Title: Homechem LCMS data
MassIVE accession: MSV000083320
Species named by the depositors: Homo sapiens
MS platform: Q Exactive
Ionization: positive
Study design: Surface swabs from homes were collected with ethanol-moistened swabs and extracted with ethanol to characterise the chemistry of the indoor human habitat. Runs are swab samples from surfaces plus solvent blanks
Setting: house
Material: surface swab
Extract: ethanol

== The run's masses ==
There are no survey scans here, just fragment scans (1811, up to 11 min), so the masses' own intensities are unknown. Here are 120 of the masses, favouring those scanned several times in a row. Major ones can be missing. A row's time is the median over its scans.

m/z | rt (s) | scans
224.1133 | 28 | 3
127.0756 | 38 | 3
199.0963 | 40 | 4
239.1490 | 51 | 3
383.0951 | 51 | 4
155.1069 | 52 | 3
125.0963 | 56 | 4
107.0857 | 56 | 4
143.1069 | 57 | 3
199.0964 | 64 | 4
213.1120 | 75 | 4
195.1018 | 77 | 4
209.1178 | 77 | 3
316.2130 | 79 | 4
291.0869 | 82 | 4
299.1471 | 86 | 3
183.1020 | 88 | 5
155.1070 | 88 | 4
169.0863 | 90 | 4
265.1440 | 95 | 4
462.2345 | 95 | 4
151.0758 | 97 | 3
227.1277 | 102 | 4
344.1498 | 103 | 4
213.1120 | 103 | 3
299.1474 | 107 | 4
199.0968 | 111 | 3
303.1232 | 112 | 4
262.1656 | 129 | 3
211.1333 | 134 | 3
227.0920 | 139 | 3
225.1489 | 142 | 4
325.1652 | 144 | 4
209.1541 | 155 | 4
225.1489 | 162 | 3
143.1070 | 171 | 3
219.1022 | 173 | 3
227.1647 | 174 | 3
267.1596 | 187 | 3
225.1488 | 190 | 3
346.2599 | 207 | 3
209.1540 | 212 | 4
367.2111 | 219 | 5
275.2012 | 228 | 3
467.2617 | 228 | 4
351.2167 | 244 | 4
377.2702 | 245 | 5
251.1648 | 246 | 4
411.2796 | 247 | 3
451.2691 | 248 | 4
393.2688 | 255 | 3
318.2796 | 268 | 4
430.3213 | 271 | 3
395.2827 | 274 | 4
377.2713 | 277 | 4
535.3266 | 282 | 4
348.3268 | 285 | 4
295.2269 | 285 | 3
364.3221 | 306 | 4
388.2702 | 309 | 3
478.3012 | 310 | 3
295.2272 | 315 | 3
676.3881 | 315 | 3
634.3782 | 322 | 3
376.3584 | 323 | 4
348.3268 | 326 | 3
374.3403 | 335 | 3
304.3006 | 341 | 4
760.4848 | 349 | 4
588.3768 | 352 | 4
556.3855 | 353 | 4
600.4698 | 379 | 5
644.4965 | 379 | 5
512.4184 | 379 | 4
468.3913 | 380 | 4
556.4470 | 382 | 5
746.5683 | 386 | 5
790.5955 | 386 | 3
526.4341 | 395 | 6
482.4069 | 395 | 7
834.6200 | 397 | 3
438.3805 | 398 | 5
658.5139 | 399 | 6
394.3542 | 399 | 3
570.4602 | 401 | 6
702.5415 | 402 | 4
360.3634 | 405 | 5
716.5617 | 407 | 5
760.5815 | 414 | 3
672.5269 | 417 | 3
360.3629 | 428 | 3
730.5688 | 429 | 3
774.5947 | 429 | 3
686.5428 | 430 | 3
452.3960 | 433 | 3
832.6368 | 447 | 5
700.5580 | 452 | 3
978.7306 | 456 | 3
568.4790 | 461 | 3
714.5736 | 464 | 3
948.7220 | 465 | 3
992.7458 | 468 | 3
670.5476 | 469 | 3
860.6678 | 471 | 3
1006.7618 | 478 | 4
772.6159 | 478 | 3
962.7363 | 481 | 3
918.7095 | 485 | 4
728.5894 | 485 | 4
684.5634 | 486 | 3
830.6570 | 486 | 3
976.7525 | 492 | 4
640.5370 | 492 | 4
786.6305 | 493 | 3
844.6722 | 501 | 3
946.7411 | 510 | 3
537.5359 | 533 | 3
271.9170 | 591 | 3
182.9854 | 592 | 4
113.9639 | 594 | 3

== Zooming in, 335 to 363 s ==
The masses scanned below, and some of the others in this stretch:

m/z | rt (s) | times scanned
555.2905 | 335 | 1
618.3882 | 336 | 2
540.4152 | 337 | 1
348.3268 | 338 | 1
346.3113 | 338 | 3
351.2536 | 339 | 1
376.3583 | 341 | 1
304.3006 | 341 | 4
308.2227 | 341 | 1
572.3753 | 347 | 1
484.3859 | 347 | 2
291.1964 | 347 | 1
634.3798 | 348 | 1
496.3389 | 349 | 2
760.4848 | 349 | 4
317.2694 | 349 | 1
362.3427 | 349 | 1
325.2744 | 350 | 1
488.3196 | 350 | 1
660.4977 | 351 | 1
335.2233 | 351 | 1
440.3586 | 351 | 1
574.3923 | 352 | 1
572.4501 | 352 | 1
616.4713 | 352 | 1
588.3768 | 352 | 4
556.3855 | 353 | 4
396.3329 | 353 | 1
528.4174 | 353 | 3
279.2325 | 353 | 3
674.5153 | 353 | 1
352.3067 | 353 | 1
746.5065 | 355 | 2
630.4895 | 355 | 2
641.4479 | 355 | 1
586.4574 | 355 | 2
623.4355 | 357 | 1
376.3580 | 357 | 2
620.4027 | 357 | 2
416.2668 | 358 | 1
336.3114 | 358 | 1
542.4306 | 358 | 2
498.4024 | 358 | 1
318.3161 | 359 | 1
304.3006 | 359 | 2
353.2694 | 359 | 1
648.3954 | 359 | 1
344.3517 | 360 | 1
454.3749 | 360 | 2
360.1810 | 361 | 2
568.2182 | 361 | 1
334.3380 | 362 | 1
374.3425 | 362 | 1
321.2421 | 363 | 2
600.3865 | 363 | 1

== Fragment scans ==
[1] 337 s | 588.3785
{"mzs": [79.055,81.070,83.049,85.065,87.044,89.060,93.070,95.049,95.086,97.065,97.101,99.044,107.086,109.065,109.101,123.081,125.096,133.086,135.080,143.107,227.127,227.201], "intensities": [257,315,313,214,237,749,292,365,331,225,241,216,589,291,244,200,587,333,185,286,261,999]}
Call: Likely formula C30H50O10 ([M+NH4]+, ion C30H54NO10+).
Assigned peaks: m/z 227.201 C14H27O2+; m/z 227.127 C12H19O4+; m/z 143.107 C8H15O2+; m/z 135.080 C9H11O+; m/z 133.086 C6H13O3+; m/z 125.096 C8H13O+; m/z 123.081 C8H11O+; m/z 109.101 C8H13+; m/z 109.065 C7H9O+; m/z 107.086 C8H11+; m/z 99.044 C5H7O2+; m/z 97.101 C7H13+; m/z 97.065 C6H9O+; m/z 95.086 C7H11+; m/z 95.049 C6H7O+; m/z 93.070 C7H9+; m/z 89.060 C4H9O2+; m/z 87.044 C4H7O2+; m/z 85.065 C5H9O+; m/z 83.049 C5H7O+; m/z 81.070 C6H9+; m/z 79.055 C6H7+

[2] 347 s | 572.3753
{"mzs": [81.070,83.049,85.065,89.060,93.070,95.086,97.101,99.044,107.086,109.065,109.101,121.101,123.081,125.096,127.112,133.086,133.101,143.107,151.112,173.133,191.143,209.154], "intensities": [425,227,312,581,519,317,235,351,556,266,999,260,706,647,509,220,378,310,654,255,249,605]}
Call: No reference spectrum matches. No confident formula. By mass alone: 173.133 C13H17+, 151.112 C10H15O+, 143.107 C8H15O2+, 133.101 C10H13+, 133.086 C6H13O3+, 127.112 C8H15O+, 125.096 C8H13O+, 123.081 C8H11O+, 121.101 C9H13+, 109.101 C8H13+, 109.065 C7H9O+, 107.086 C8H11+, 99.044 C5H7O2+, 97.101 C7H13+, 95.086 C7H11+, 93.070 C7H9+, 89.060 C4H9O2+, 85.065 C5H9O+, 83.049 C5H7O+, 81.070 C6H9+.

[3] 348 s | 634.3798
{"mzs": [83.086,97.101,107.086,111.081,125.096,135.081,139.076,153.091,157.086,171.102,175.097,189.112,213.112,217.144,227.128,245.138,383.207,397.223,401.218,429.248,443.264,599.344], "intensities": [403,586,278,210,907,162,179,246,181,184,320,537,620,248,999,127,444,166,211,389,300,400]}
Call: Likely formula C31H52O12 ([M+NH4]+, ion C31H56NO12+).
Assigned peaks: m/z 599.344 C31H51O11+; m/z 443.264 C23H39O8+; m/z 429.248 C22H37O8+; m/z 401.218 C20H33O8+; m/z 397.223 C21H33O7+; m/z 383.207 C20H31O7+; m/z 245.138 C12H21O5+; m/z 227.128 C12H19O4+; m/z 217.144 C11H21O4+; m/z 213.112 C11H17O4+; m/z 189.112 C9H17O4+; m/z 175.097 C8H15O4+; m/z 171.102 C9H15O3+; m/z 157.086 C8H13O3+; m/z 153.091 C9H13O2+; m/z 139.076 C8H11O2+; m/z 135.081 C9H11O+; m/z 125.096 C8H13O+; m/z 111.081 C7H11O+; m/z 107.086 C8H11+; m/z 97.101 C7H13+; m/z 83.086 C6H11+

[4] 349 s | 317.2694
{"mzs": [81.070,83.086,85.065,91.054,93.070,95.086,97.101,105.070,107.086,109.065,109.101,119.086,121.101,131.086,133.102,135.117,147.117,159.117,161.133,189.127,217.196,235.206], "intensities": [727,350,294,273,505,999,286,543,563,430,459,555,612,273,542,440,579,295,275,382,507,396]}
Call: Ion formula probably C18H37O4+.
Ranked candidates for C18H36O4 [M+H]+: 10,18-dihydroxyoctadecanoic acid, O=C(O)CCCCCCCCC(O)CCCCCCCCO 5%; 12,18-dihydroxyoctadecanoate, O=C(O)CCCCCCCCCCC(O)CCCCCCO 3%; 9,18-dihydroxyoctadecanoic acid, O=C(O)CCCCCCCC(O)CCCCCCCCCO 3%; none of these 89%
Assigned peaks: m/z 235.206 C16H27O+; m/z 217.196 C16H25+; m/z 161.133 C12H17+; m/z 159.117 C12H15+; m/z 147.117 C11H15+; m/z 135.117 C10H15+; m/z 133.102 C10H13+; m/z 131.086 C10H11+; m/z 121.101 C9H13+; m/z 119.086 C9H11+; m/z 109.101 C8H13+; m/z 109.065 C7H9O+; m/z 107.086 C8H11+; m/z 105.070 C8H9+; m/z 97.101 C7H13+; m/z 95.086 C7H11+; m/z 93.070 C7H9+; m/z 91.054 C7H7+; m/z 85.065 C5H9O+; m/z 83.086 C6H11+; m/z 81.070 C6H9+

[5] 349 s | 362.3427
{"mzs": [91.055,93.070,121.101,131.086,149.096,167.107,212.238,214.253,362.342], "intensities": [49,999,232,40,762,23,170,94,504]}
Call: Composition C24H44NO+; not identified further.
Assigned peaks: m/z 362.342 C24H44NO+ (precursor); m/z 214.253 C14H32N+; m/z 212.238 C14H30N+; m/z 149.096 C10H13O+; m/z 131.086 C10H11+; m/z 121.101 C9H13+; m/z 93.070 C7H9+; m/z 91.055 C7H7+

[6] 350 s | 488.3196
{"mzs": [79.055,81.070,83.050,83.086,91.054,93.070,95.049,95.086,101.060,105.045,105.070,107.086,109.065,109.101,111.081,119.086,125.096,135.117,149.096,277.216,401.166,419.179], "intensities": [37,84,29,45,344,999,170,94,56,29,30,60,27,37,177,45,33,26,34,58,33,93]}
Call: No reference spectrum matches. Formula candidates: C29H46NO3S+ 0.20. By mass alone: 111.081 C7H11O+, 107.086 C8H11+, 101.060 C5H9O2+, 95.086 C7H11+, 95.049 C6H7O+, 93.070 C7H9+, 91.054 C7H7+, 81.070 C6H9+.

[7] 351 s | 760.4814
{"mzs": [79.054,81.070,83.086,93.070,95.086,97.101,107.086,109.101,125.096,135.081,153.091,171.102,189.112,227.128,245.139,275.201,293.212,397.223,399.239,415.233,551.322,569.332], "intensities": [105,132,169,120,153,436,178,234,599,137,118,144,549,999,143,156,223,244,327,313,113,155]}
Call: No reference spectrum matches. No confident formula. By mass alone: 171.102 C9H15O3+, 135.081 C9H11O+, 125.096 C8H13O+, 109.101 C8H13+, 107.086 C8H11+, 97.101 C7H13+, 95.086 C7H11+, 93.070 C7H9+, 83.086 C6H11+, 81.070 C6H9+, 79.054 C6H7+.

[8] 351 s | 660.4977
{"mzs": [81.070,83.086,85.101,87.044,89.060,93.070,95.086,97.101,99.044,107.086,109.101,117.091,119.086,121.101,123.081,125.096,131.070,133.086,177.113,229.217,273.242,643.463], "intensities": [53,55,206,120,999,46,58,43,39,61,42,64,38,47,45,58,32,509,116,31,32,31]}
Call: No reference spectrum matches. No confident formula. By mass alone: 133.086 C6H13O3+, 125.096 C8H13O+, 117.091 C6H13O2+, 107.086 C8H11+, 95.086 C7H11+, 89.060 C4H9O2+, 87.044 C4H7O2+, 85.101 C6H13+, 83.086 C6H11+, 81.070 C6H9+.

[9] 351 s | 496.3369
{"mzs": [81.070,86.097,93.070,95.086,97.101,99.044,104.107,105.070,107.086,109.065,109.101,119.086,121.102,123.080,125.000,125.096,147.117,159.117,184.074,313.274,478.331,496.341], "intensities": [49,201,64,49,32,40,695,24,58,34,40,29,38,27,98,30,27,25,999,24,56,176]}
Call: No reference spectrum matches. No confident formula. By mass alone: 107.086 C8H11+, 104.107 C5H14NO+, 93.070 C7H9+, 86.097 C5H12N+.

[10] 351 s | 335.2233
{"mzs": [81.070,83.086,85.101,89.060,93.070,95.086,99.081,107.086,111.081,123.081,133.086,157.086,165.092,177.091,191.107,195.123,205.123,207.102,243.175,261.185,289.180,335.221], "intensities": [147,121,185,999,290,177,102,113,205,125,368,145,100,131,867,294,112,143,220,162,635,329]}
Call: Likely formula C20H30O4 ([M+H]+, ion C20H31O4+).
Assigned peaks: m/z 335.221 C20H31O4+ (precursor); m/z 289.180 C18H25O3+; m/z 261.185 C17H25O2+; m/z 243.175 C17H23O+; m/z 207.102 C12H15O3+; m/z 205.123 C13H17O2+; m/z 191.107 C12H15O2+; m/z 177.091 C11H13O2+; m/z 165.092 C10H13O2+; m/z 157.086 C8H13O3+; m/z 123.081 C8H11O+; m/z 111.081 C7H11O+; m/z 107.086 C8H11+; m/z 99.081 C6H11O+; m/z 95.086 C7H11+; m/z 93.070 C7H9+; m/z 85.101 C6H13+; m/z 83.086 C6H11+; m/z 81.070 C6H9+

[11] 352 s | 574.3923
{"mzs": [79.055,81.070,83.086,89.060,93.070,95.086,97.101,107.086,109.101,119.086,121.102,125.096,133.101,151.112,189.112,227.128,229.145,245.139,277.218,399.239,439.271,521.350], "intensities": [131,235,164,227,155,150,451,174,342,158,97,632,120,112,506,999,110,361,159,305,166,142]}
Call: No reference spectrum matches. Formula candidates: C37H52NO4+ 0.08. By mass alone: 151.112 C10H15O+, 133.101 C10H13+, 125.096 C8H13O+, 121.102 C9H13+, 119.086 C9H11+, 109.101 C8H13+, 107.086 C8H11+, 97.101 C7H13+, 95.086 C7H11+, 93.070 C7H9+, 89.060 C4H9O2+, 83.086 C6H11+, 81.070 C6H9+, 79.055 C6H7+.

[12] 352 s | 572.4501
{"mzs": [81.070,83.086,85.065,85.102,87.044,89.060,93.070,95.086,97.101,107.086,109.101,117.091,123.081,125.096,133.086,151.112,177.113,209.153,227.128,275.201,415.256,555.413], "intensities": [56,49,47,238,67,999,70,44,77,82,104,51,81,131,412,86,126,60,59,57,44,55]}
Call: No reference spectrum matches. No confident formula. By mass alone: 151.112 C10H15O+, 133.086 C6H13O3+, 125.096 C8H13O+, 123.081 C8H11O+, 117.091 C6H13O2+, 109.101 C8H13+, 107.086 C8H11+, 97.101 C7H13+, 93.070 C7H9+, 89.060 C4H9O2+, 87.044 C4H7O2+, 85.102 C6H13+, 81.070 C6H9+.

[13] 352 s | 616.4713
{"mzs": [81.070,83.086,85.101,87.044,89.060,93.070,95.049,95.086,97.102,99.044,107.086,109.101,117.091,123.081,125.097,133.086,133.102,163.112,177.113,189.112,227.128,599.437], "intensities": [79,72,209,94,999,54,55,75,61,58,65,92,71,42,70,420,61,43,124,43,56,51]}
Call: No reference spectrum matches. No confident formula. By mass alone: 133.102 C10H13+, 133.086 C6H13O3+, 125.097 C8H13O+, 117.091 C6H13O2+, 109.101 C8H13+, 107.086 C8H11+, 99.044 C5H7O2+, 97.102 C7H13+, 95.086 C7H11+, 95.049 C6H7O+, 93.070 C7H9+, 89.060 C4H9O2+, 87.044 C4H7O2+, 85.101 C6H13+, 83.086 C6H11+, 81.070 C6H9+.

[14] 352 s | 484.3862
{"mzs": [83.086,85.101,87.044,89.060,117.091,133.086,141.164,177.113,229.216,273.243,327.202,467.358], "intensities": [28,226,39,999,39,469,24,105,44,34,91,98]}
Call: Tentatively CCCCCCCCCCOCCOCCOCCOCCOCCOCCOCCO or a related isomer (C24H50O8, [M+NH4]+).
Assigned peaks: m/z 467.358 C24H51O8+; m/z 327.202 C14H31O8+; m/z 229.216 C14H29O2+; m/z 177.113 C8H17O4+; m/z 133.086 C6H13O3+; m/z 89.060 C4H9O2+; m/z 85.101 C6H13+

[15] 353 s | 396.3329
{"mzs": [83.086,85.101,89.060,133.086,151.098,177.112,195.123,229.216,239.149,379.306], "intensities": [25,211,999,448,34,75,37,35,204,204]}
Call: Tentatively 2-[2-[2-[2-(2-decoxyethoxy)ethoxy]ethoxy]ethoxy]ethanol, CCCCCCCCCCOCCOCCOCCOCCOCCO or a related isomer (C20H42O6, [M+NH4]+).
Assigned peaks: m/z 379.306 C20H43O6+; m/z 239.149 C10H23O6+; m/z 177.112 C8H17O4+; m/z 133.086 C6H13O3+; m/z 89.060 C4H9O2+; m/z 85.101 C6H13+

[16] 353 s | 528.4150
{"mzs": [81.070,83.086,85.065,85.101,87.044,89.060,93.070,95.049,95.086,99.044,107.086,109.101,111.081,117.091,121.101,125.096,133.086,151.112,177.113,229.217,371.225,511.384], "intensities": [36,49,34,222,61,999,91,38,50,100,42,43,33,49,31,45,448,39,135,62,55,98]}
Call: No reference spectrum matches. No confident formula. By mass alone: 133.086 C6H13O3+, 99.044 C5H7O2+, 93.070 C7H9+, 89.060 C4H9O2+, 87.044 C4H7O2+, 85.101 C6H13+.

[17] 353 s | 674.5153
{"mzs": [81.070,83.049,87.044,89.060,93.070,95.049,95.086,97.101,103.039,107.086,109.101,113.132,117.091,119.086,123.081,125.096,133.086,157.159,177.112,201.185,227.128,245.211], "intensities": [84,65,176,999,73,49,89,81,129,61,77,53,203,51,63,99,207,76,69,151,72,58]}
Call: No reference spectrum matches. No confident formula. By mass alone: 157.159 C10H21O+, 133.086 C6H13O3+, 125.096 C8H13O+, 123.081 C8H11O+, 119.086 C9H11+, 117.091 C6H13O2+, 113.132 C8H17+, 109.101 C8H13+, 107.086 C8H11+, 103.039 C4H7O3+, 97.101 C7H13+, 95.086 C7H11+, 93.070 C7H9+, 89.060 C4H9O2+, 87.044 C4H7O2+, 83.049 C5H7O+, 81.070 C6H9+.

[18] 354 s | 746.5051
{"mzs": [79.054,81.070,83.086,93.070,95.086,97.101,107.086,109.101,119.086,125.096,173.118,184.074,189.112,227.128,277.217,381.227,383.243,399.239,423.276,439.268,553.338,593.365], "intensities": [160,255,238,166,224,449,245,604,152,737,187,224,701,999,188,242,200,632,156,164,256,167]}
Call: Likely formula C39H68O12 ([M+NH4]+, ion C39H72NO12+).
Assigned peaks: m/z 439.268 C24H39O7+; m/z 423.276 C24H39O6+; m/z 399.239 C21H35O7+; m/z 383.243 C21H35O6+; m/z 381.227 C21H33O6+; m/z 277.217 C18H29O2+; m/z 227.128 C12H19O4+; m/z 189.112 C9H17O4+; m/z 173.118 C9H17O3+; m/z 125.096 C8H13O+; m/z 119.086 C9H11+; m/z 109.101 C8H13+; m/z 107.086 C8H11+; m/z 97.101 C7H13+; m/z 95.086 C7H11+; m/z 93.070 C7H9+; m/z 83.086 C6H11+; m/z 81.070 C6H9+; m/z 79.054 C6H7+

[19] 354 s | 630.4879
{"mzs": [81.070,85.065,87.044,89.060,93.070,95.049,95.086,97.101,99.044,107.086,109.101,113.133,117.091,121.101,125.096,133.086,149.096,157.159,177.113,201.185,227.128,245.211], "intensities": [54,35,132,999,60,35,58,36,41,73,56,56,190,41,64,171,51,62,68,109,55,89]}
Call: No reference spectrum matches. No confident formula. By mass alone: 157.159 C10H21O+, 149.096 C10H13O+, 133.086 C6H13O3+, 125.096 C8H13O+, 117.091 C6H13O2+, 113.133 C8H17+, 109.101 C8H13+, 107.086 C8H11+, 95.086 C7H11+, 93.070 C7H9+, 89.060 C4H9O2+, 87.044 C4H7O2+, 81.070 C6H9+.

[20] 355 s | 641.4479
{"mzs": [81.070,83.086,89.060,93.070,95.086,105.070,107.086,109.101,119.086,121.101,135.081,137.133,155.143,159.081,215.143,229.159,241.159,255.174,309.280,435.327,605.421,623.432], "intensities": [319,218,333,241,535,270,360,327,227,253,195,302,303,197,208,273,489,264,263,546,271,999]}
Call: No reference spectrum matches. No confident formula. By mass alone: 155.143 C10H19O+, 137.133 C10H17+, 135.081 C9H11O+, 121.101 C9H13+, 119.086 C9H11+, 109.101 C8H13+, 107.086 C8H11+, 105.070 C8H9+, 95.086 C7H11+, 93.070 C7H9+, 89.060 C4H9O2+, 83.086 C6H11+, 81.070 C6H9+.

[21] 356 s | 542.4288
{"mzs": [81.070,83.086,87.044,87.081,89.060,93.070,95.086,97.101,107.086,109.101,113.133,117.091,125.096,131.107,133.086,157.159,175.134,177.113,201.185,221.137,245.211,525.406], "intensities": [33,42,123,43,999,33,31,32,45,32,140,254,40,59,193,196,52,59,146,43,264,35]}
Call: Likely formula C27H56O9 ([M+NH4]+, ion C27H60NO9+). This scan alone may not settle the call.
Ranked candidates for C27H56O9 [M+NH4]+: CCCCCCCCCCCOCCOCCOCCOCCOCCOCCOCCOCCO 37%; none of these 63%
Assigned peaks: m/z 245.211 C14H29O3+; m/z 201.185 C12H25O2+; m/z 177.113 C8H17O4+; m/z 175.134 C9H19O3+; m/z 157.159 C10H21O+; m/z 133.086 C6H13O3+; m/z 131.107 C7H15O2+; m/z 117.091 C6H13O2+; m/z 113.133 C8H17+; m/z 107.086 C8H11+; m/z 89.060 C4H9O2+; m/z 87.081 C5H11O+; m/z 87.044 C4H7O2+; m/z 83.086 C6H11+

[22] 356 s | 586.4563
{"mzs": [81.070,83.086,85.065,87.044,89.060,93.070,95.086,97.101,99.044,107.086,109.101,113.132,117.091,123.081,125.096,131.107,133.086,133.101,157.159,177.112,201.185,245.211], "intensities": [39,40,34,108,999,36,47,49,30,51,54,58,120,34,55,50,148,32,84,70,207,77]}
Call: Likely formula C29H60O10 ([M+NH4]+, ion C29H64NO10+). This scan alone may not settle the call.
Assigned peaks: m/z 245.211 C14H29O3+; m/z 201.185 C12H25O2+; m/z 177.112 C8H17O4+; m/z 157.159 C10H21O+; m/z 133.086 C6H13O3+; m/z 131.107 C7H15O2+; m/z 125.096 C8H13O+; m/z 117.091 C6H13O2+; m/z 113.132 C8H17+; m/z 109.101 C8H13+; m/z 107.086 C8H11+; m/z 97.101 C7H13+; m/z 95.086 C7H11+; m/z 89.060 C4H9O2+; m/z 87.044 C4H7O2+; m/z 83.086 C6H11+

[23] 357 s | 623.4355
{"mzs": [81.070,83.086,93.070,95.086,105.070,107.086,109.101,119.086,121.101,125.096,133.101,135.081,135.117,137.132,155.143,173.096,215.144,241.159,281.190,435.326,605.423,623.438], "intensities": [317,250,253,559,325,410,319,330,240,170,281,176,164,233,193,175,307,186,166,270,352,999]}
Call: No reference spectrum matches. Formula candidates: C36H63O6S+ 0.22. By mass alone: 155.143 C10H19O+, 137.132 C10H17+, 135.117 C10H15+, 135.081 C9H11O+, 133.101 C10H13+, 125.096 C8H13O+, 121.101 C9H13+, 119.086 C9H11+, 109.101 C8H13+, 107.086 C8H11+, 105.070 C8H9+, 95.086 C7H11+, 93.070 C7H9+, 83.086 C6H11+, 81.070 C6H9+.

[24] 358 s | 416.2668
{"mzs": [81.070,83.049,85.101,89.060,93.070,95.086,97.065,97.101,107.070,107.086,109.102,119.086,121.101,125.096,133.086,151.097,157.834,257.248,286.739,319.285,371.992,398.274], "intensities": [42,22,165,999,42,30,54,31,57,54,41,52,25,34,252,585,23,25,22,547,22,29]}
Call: Tentatively 2-[2-(2-dodecoxyethoxy)ethoxy]ethyl hydrogen sulfate, CCCCCCCCCCCCOCCOCCOCCOS(=O)(=O)O or a related isomer (C18H38O7S, [M+NH4]+).
Assigned peaks: m/z 319.285 C18H39O4+; m/z 151.097 C6H15O4+; m/z 133.086 C6H13O3+; m/z 119.086 C9H11+; m/z 109.102 C8H13+; m/z 107.086 C8H11+; m/z 107.070 C4H11O3+; m/z 97.065 C6H9O+; m/z 93.070 C7H9+; m/z 89.060 C4H9O2+; m/z 85.101 C6H13+; m/z 81.070 C6H9+

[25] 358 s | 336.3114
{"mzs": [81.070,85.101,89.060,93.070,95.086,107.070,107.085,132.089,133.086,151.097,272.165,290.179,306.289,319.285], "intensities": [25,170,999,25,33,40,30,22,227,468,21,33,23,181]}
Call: Likely Triethylene Glycol Monododecyl Ether, CCCCCCCCCCCCOCCOCCOCCO or a close isomer (C18H38O4, [M+NH4]+).
Assigned peaks: m/z 319.285 C18H39O4+; m/z 151.097 C6H15O4+; m/z 107.070 C4H11O3+; m/z 85.101 C6H13+

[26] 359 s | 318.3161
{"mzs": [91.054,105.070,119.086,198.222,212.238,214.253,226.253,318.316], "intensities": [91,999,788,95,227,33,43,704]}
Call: Composition C22H40N+; not identified further. Likely class: Benzene and substituted derivatives.
Assigned peaks: m/z 318.316 C22H40N+ (precursor); m/z 226.253 C15H32N+; m/z 212.238 C14H30N+; m/z 198.222 C13H28N+; m/z 119.086 C9H11+; m/z 105.070 C8H9+; m/z 91.054 C7H7+

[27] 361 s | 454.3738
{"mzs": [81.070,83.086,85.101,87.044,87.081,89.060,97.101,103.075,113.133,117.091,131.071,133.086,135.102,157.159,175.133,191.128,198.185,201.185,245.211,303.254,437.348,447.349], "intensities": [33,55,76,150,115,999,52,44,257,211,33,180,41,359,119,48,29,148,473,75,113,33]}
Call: Likely formula C23H48O7 ([M+NH4]+, ion C23H52NO7+). Likely class: Organooxygen compounds.
Assigned peaks: m/z 437.348 C23H49O7+; m/z 245.211 C14H29O3+; m/z 201.185 C12H25O2+; m/z 191.128 C9H19O4+; m/z 175.133 C9H19O3+; m/z 157.159 C10H21O+; m/z 135.102 C6H15O3+; m/z 133.086 C6H13O3+; m/z 117.091 C6H13O2+; m/z 113.133 C8H17+; m/z 103.075 C5H11O2+; m/z 97.101 C7H13+; m/z 89.060 C4H9O2+; m/z 87.081 C5H11O+; m/z 87.044 C4H7O2+; m/z 85.101 C6H13+; m/z 83.086 C6H11+

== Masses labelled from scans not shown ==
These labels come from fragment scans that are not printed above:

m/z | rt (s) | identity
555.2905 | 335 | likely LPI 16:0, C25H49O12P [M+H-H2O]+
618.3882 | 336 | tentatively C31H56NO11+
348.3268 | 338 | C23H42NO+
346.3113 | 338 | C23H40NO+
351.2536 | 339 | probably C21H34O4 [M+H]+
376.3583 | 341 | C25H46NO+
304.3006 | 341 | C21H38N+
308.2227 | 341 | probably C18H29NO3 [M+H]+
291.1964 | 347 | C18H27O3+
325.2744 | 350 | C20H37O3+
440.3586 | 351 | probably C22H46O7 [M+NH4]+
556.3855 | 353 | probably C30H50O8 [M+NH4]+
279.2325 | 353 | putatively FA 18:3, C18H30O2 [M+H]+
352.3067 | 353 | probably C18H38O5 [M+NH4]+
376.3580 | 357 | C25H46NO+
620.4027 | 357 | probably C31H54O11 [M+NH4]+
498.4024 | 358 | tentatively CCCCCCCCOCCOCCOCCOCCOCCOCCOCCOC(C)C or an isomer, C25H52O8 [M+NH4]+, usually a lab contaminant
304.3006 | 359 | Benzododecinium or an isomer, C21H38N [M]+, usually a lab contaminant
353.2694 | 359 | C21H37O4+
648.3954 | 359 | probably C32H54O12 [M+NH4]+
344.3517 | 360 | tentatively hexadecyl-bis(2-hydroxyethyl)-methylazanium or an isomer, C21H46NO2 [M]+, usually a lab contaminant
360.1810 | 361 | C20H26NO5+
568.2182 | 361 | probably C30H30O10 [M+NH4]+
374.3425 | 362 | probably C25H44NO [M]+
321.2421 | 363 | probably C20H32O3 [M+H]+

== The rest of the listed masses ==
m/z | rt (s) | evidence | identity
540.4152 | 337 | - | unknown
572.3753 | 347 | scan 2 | unknown
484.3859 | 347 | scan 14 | tentatively CCCCCCCCCCOCCOCCOCCOCCOCCOCCOCCO or an isomer, C24H50O8 [M+NH4]+, usually a lab contaminant
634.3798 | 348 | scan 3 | probably C31H52O12 [M+NH4]+
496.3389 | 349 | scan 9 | unknown
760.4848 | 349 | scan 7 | unknown
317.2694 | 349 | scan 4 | tentatively C18H37O4+
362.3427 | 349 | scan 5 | C24H44NO+
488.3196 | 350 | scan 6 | unknown
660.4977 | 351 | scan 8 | unknown
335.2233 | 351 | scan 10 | probably C20H30O4 [M+H]+
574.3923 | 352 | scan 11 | unknown
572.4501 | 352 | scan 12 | unknown
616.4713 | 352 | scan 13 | unknown
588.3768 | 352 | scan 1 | probably C30H50O10 [M+NH4]+
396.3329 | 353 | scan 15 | tentatively 2-[2-[2-[2-(2-decoxyethoxy)ethoxy]ethoxy]ethoxy]ethanol or an isomer, C20H42O6 [M+NH4]+, usually a lab contaminant
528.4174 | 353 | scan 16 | unknown
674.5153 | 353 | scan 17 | unknown
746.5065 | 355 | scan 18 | probably C39H68O12 [M+NH4]+
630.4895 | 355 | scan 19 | unknown
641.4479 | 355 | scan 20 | unknown
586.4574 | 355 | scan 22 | probably C29H60O10 [M+NH4]+
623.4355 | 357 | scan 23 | unknown
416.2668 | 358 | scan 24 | tentatively 2-[2-(2-dodecoxyethoxy)ethoxy]ethyl hydrogen sulfate or an isomer, C18H38O7S [M+NH4]+, usually a lab contaminant
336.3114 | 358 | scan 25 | likely Triethylene Glycol Monododecyl Ether or an isomer, C18H38O4 [M+NH4]+, usually a lab contaminant
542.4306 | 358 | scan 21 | probably C27H56O9 [M+NH4]+
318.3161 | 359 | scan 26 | C22H40N+
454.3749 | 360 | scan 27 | probably C23H48O7 [M+NH4]+
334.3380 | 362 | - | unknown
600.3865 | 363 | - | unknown